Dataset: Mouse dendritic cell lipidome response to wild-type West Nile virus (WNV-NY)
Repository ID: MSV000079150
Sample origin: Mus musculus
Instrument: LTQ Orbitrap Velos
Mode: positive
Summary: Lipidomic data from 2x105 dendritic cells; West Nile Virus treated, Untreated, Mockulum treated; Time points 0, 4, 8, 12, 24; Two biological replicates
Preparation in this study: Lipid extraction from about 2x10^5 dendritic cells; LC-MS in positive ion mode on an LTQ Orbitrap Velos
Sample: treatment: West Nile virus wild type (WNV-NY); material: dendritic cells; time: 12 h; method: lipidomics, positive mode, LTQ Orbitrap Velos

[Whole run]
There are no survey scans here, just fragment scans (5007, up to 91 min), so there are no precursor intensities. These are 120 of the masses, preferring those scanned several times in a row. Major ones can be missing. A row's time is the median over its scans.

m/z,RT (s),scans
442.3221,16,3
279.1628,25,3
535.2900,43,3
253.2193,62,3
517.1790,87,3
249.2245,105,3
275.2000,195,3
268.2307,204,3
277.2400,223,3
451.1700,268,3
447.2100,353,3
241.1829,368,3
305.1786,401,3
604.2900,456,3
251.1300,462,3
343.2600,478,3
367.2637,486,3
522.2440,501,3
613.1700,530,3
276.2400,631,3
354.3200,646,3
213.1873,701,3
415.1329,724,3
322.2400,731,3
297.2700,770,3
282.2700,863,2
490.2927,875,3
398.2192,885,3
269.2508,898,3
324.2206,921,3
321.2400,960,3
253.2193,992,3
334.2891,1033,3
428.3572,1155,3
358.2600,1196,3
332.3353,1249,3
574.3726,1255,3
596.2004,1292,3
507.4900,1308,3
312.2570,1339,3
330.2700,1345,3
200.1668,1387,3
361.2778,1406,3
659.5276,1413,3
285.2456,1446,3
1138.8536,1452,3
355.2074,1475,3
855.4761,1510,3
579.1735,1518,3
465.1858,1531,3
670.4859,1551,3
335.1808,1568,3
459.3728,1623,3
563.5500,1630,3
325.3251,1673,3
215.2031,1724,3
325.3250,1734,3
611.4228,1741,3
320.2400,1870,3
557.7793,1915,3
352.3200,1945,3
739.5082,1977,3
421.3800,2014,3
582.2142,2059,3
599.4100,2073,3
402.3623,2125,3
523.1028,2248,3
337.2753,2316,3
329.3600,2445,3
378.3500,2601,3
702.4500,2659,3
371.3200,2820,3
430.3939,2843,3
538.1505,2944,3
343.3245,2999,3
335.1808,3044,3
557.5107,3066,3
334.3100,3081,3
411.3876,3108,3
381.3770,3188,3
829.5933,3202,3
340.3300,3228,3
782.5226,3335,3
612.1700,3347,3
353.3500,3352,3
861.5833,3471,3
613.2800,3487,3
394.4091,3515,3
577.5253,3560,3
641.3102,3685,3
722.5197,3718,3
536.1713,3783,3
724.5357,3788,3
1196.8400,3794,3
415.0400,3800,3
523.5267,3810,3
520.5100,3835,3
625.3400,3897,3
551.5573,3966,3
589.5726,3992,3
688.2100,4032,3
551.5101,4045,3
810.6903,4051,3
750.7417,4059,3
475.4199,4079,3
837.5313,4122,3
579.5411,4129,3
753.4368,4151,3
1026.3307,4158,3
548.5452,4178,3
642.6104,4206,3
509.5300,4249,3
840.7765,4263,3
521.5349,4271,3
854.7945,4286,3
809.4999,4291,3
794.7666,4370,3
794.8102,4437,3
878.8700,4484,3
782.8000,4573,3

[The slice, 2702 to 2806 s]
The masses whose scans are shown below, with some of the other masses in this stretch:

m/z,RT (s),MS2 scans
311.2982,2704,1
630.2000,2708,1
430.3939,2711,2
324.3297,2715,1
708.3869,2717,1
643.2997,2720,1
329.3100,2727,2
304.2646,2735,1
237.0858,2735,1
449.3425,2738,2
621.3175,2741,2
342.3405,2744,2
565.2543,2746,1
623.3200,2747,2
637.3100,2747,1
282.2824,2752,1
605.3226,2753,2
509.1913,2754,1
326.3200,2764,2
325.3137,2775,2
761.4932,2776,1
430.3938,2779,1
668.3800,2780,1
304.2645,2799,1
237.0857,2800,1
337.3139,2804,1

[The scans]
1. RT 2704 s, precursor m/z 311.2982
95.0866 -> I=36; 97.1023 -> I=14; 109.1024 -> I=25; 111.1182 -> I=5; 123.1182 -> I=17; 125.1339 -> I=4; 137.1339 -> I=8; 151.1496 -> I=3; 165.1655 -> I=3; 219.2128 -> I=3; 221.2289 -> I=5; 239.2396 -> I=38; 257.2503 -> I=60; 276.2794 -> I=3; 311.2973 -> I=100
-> Ion formula C20H39O2+; adduct and structure open.
Assigned peaks:
  311.2973: C20H39O2+ (precursor)
  257.2503: C16H33O2+ (C4H6 lost)
  239.2396: C16H31O+ (C4H8O lost)
  221.2289: C16H29+ (C4H10O2 lost)
  165.1655: C12H21+
  151.1496: C11H19+
  137.1339: C10H17+
  125.1339: C9H17+
  123.1182: C9H15+
  111.1182: C8H15+
  109.1024: C8H13+
  97.1023: C7H13+
  95.0866: C7H11+

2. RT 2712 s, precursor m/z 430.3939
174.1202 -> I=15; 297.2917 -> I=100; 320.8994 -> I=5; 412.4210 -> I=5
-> Ion formula C25H52NO4+; adduct and structure open. A better scan would help confirm this. Some main peaks are unassigned, so the spectrum may be mixed.

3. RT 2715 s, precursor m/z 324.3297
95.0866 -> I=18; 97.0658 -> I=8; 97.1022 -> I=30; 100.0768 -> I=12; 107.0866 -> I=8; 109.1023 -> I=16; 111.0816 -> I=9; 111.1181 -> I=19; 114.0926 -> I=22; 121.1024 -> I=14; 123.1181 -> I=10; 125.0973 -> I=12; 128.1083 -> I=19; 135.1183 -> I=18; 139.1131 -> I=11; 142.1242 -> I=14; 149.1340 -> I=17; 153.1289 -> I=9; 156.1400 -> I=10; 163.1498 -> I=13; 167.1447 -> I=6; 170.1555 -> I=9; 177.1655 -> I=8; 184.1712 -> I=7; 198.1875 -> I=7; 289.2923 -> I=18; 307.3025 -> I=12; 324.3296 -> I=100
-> Ion formula probably C21H42NO+.
Assigned peaks:
  324.3296: C21H42NO+ (precursor)
  307.3025: C21H39O+ (NH3 lost)
  289.2923: C21H37+ (H2O + NH3 lost)
  198.1875: C12H24NO+
  184.1712: C11H22NO+
  177.1655: C13H21+
  170.1555: C10H20NO+
  167.1447: C11H19O+
  163.1498: C12H19+
  156.1400: C9H18NO+
  153.1289: C10H17O+
  149.1340: C11H17+
  142.1242: C8H16NO+
  139.1131: C9H15O+
  135.1183: C10H15+
  128.1083: C7H14NO+
  125.0973: C8H13O+
  123.1181: C9H15+
  121.1024: C9H13+
  114.0926: C6H12NO+
  111.1181: C8H15+
  111.0816: C7H11O+
  109.1023: C8H13+
  107.0866: C8H11+
  100.0768: C5H10NO+
  97.1022: C7H13+
  97.0658: C6H9O+
  95.0866: C7H11+

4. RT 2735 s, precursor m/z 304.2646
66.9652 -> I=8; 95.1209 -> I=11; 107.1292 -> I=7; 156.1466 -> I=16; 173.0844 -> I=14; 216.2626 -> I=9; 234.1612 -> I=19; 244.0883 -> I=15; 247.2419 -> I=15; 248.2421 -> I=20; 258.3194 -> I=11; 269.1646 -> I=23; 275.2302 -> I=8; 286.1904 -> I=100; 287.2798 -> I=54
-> Ion formula probably C18H35NNaO+. This ion alone may not settle the call.

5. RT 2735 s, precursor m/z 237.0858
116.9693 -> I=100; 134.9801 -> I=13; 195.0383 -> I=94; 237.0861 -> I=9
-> Probably not a sample metabolite as such: calcium adduct ion, CaC8H21O3S+.

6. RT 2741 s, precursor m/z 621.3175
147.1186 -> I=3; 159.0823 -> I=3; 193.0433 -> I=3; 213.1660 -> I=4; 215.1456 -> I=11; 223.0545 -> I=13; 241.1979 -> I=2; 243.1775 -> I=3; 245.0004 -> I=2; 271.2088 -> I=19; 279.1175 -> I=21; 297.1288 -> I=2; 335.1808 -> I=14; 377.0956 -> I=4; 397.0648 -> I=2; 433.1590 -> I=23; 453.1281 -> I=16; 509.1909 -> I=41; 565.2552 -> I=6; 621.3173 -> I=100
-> Ion C33H51O7P2+, likely [M+H]+ of C33H50O7P2; structure open. Likely class: Benzene and substituted derivatives.
Assigned peaks:
  621.3173: C33H51O7P2+ (precursor)
  565.2552: C29H43O7P2+ (C4H8 lost)
  509.1909: C25H35O7P2+
  453.1281: C21H27O7P2+
  433.1590: C19H31O7P2+
  397.0648: C17H19O7P2+
  377.0956: C15H23O7P2+
  271.2088: C19H27O+
  243.1775: C17H23O+
  241.1979: C18H25+
  215.1456: C15H19O+
  213.1660: C16H21+
  159.0823: C11H11O+
  147.1186: C11H15+

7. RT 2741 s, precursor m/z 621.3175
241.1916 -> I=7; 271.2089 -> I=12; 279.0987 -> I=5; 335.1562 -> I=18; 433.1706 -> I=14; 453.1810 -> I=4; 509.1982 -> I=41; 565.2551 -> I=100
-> Ion C33H51O7P2+, likely [M+H]+ of C33H50O7P2; structure open. A better scan would help confirm this.
Assigned peaks:
  565.2551: C29H43O7P2+ (C4H8 lost)
  433.1706: C23H31O4P2+
  271.2089: C19H27O+
Structure candidates for C33H50O7P2 [M+H]+, most likely first:
  CC(C)(C)c1ccc(OP2OCC3(CO2)COP(=O)(Oc2ccc(C(C)(C)C)cc2C(C)(C)C)OC3)c(C(C)(C)C)c1 29%
  CC(C)(C)c1ccc(OP2(=O)OCC3(CO2)COP(=O)(c2ccc(C(C)(C)C)cc2C(C)(C)C)OC3)c(C(C)(C)C)c1 (in silico) 3%
  none of these 68%

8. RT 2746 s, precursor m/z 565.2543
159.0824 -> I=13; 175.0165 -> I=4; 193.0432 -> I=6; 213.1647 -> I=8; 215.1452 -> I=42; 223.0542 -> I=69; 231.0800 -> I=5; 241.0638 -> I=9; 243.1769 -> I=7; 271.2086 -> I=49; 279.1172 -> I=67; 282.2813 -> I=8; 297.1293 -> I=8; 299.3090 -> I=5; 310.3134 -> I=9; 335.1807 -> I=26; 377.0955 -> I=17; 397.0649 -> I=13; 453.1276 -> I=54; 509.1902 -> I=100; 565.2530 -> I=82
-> Ion formula probably C29H43O7P2+.
Assigned peaks:
  565.2530: C29H43O7P2+ (precursor)
  509.1902: C25H35O7P2+ (C4H8 lost)
  453.1276: C21H27O7P2+
  397.0649: C17H19O7P2+
  377.0955: C15H23O7P2+
  271.2086: C19H27O+
  243.1769: C17H23O+
  241.0638: C11H14O4P+
  231.0800: C10H16O4P+
  215.1452: C15H19O+
  213.1647: C16H21+
  175.0165: C6H8O4P+
  159.0824: C11H11O+

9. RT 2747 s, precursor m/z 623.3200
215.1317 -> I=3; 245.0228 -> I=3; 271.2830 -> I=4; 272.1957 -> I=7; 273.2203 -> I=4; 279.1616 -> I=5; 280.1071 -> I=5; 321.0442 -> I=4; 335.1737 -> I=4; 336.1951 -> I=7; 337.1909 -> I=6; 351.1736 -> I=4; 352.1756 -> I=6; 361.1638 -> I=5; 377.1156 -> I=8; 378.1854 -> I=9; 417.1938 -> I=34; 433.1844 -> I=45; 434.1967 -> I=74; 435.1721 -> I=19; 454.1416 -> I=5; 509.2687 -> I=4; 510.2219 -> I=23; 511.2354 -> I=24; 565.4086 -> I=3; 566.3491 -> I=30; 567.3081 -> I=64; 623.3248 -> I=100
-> Ion formula probably C33H51O7P2+. What was isolated is the M+2 isotope of that ion.

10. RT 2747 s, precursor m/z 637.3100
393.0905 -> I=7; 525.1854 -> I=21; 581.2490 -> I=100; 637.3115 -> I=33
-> Losses from the precursor: C4H8 to 581.2490. Formula candidates: C29H49O15+, score 0.35.

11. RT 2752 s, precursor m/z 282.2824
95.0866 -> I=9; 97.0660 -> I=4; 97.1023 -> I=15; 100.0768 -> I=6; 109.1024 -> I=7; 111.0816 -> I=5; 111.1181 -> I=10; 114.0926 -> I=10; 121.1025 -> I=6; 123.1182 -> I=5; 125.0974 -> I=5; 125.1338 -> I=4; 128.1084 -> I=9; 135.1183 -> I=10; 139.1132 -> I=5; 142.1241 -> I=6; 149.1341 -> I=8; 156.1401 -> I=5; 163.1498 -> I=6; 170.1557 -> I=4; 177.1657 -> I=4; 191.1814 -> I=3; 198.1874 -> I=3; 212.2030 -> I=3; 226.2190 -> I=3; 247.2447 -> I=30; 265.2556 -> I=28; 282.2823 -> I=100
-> Tentatively the lipid FA 18:1 amide (C18H35NO, [M+H]+).
Assigned peaks:
  282.2823: C18H36NO+ (precursor)
  265.2556: C18H33O+ (NH3 lost)
  247.2447: C18H31+ (H2O + NH3 lost)
  226.2190: C14H28NO+ (C4H8 lost)
  212.2030: C13H26NO+ (C5H10 lost)
  198.1874: C12H24NO+ (C6H12 lost)
  170.1557: C10H20NO+
  156.1401: C9H18NO+
  149.1341: C11H17+
  142.1241: C8H16NO+
  139.1132: C9H15O+
  135.1183: C10H15+
  128.1084: C7H14NO+
  125.1338: C9H17+
  125.0974: C8H13O+
  123.1182: C9H15+
  121.1025: C9H13+
  114.0926: C6H12NO+
  111.1181: C8H15+
  111.0816: C7H11O+
  109.1024: C8H13+
  100.0768: C5H10NO+
  97.1023: C7H13+
  97.0660: C6H9O+
  95.0866: C7H11+

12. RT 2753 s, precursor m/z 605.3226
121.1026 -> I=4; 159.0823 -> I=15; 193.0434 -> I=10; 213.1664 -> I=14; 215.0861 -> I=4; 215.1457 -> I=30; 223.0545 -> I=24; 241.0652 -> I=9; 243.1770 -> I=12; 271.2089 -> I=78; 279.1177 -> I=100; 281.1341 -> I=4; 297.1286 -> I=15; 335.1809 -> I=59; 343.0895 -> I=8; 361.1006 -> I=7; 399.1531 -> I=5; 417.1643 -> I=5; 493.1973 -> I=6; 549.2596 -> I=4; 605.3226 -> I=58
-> [M+H]+ of C33H50O6P2: Bis (2,4-di-tert-butylphenyl) pentaerythritol diphosphite, CC(C)(C)c1ccc(OP2OCC3(CO2)COP(Oc2ccc(C(C)(C)C)cc2C(C)(C)C)OC3)c(C(C)(C)C)c1, or an isomer much like it.
Assigned peaks:
  605.3226: C33H51O6P2+ (precursor)
  549.2596: C29H43O6P2+ (C4H8 lost)
  493.1973: C25H35O6P2+
  417.1643: C19H31O6P2+
  399.1531: C19H29O5P2+
  361.1006: C15H23O6P2+
  343.0895: C15H21O5P2+
  271.2089: C19H27O+
  243.1770: C17H23O+
  215.1457: C15H19O+
  213.1664: C16H21+
  159.0823: C11H11O+
  121.1026: C9H13+
Structure candidates for C33H50O6P2 [M+H]+, most likely first:
  Bis (2,4-di-tert-butylphenyl) pentaerythritol diphosphite, CC(C)(C)c1ccc(OP2OCC3(CO2)COP(Oc2ccc(C(C)(C)C)cc2C(C)(C)C)OC3)c(C(C)(C)C)c1 41%
  none of these 59%

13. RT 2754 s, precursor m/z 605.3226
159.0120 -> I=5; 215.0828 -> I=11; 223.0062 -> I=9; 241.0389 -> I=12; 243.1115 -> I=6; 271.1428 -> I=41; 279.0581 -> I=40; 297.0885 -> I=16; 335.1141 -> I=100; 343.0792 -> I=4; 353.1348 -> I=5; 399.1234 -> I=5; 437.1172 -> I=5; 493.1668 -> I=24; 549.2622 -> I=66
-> Ion formula C33H51O6P2+; adduct and structure open. A better scan would help confirm this.
Assigned peaks:
  549.2622: C29H43O6P2+ (C4H8 lost)
  241.0389: C7H15O5P2+

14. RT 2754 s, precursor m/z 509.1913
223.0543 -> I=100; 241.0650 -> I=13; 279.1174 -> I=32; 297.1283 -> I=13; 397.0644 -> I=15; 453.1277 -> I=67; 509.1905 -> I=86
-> Likely metal adduct ion.

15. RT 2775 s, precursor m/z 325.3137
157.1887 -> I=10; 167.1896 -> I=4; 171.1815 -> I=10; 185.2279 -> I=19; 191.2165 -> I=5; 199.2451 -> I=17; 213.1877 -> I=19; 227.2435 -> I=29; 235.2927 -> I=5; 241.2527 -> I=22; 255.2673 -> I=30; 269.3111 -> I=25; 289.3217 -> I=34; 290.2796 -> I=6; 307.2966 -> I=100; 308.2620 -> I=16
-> Ion formula probably C21H41O2+. A better scan would help confirm this.

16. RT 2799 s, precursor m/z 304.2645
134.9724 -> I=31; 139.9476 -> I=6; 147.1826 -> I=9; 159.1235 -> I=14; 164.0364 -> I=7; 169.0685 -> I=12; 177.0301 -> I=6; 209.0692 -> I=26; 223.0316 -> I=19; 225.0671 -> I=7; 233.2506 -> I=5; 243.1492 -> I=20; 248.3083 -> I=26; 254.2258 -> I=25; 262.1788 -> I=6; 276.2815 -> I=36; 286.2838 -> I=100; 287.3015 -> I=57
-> Ion formula C18H35NNaO+; adduct and structure open. This ion alone may not settle the call. Some main peaks are unassigned, so the spectrum may be mixed.

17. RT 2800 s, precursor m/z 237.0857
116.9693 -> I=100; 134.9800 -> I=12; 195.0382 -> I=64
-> Probably not a sample metabolite as such: calcium adduct ion, CaC8H21O3S+.

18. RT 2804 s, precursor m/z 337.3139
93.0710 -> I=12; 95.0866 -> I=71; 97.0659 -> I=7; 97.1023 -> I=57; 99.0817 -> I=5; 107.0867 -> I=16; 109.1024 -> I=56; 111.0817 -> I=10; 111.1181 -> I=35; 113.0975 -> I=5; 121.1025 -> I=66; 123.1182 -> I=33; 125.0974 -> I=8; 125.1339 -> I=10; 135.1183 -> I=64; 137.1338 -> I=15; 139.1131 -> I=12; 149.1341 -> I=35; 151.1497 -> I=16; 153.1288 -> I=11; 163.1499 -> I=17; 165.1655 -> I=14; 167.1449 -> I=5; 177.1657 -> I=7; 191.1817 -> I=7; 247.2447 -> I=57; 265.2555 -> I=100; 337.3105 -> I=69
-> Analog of FA 18:1 ethyl ester; mass difference +26.0157, +C2H2. So [M+H]+ of C22H40O2. Suggests C2H2 more (two carbons and a double bond). The formula is firmer than the structure.
Assigned peaks:
  337.3105: C22H41O2+ (precursor)
  265.2555: C18H33O+ (C4H8O lost)
  247.2447: C18H31+ (C4H10O2 lost)
  191.1817: C14H23+
  177.1657: C13H21+
  167.1449: C11H19O+
  165.1655: C12H21+
  163.1499: C12H19+
  153.1288: C10H17O+
  151.1497: C11H19+
  149.1341: C11H17+
  139.1131: C9H15O+
  137.1338: C10H17+
  135.1183: C10H15+
  125.1339: C9H17+
  125.0974: C8H13O+
  123.1182: C9H15+
  121.1025: C9H13+
  111.1181: C8H15+
  111.0817: C7H11O+
  109.1024: C8H13+
  107.0867: C8H11+
  97.1023: C7H13+
  97.0659: C6H9O+
  95.0866: C7H11+
  93.0710: C7H9+

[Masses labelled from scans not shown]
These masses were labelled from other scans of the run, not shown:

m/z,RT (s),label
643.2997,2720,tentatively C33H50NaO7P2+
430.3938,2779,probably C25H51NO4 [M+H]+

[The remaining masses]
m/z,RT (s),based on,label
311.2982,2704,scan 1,C20H39O2+
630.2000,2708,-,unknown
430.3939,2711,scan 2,probably C25H52NO4+ (the spectrum may be mixed)
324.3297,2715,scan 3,tentatively C21H42NO+
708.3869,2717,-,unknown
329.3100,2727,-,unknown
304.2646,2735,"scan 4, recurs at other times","tentatively C18H35NNaO+ (perhaps background, or a peak's tail)"
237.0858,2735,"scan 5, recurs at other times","probably a calcium adduct ion (perhaps background, or a peak's tail)"
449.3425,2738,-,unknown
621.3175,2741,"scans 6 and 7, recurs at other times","probably C33H50O7P2 [M+H]+ (perhaps background, or a peak's tail)"
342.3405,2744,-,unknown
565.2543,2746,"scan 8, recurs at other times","tentatively C29H43O7P2+ (perhaps background, or a peak's tail)"
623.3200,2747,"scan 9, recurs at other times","perhaps an isotope peak of C33H51O7P2+ (perhaps background, or a peak's tail)"
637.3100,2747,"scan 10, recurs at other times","unknown (perhaps background, or a peak's tail)"
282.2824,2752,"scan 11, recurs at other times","tentatively FA 18:1 amide, C18H35NO [M+H]+, usually a lab contaminant (perhaps background, or a peak's tail)"
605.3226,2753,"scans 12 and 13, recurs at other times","Bis (2,4-di-tert-butylphenyl) pentaerythritol diphosphite or an isomer, C33H50O6P2 [M+H]+, usually a lab contaminant (perhaps background, or a peak's tail)"
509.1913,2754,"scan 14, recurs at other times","probably a metal adduct ion (perhaps background, or a peak's tail)"
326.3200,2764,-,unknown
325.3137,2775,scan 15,tentatively C21H41O2+
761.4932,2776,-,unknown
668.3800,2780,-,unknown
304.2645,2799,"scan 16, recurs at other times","probably C18H35NNaO+ (the spectrum may be mixed) (perhaps background, or a peak's tail)"
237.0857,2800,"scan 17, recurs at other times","probably a calcium adduct ion (perhaps background, or a peak's tail)"
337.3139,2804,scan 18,probably C22H40O2 [M+H]+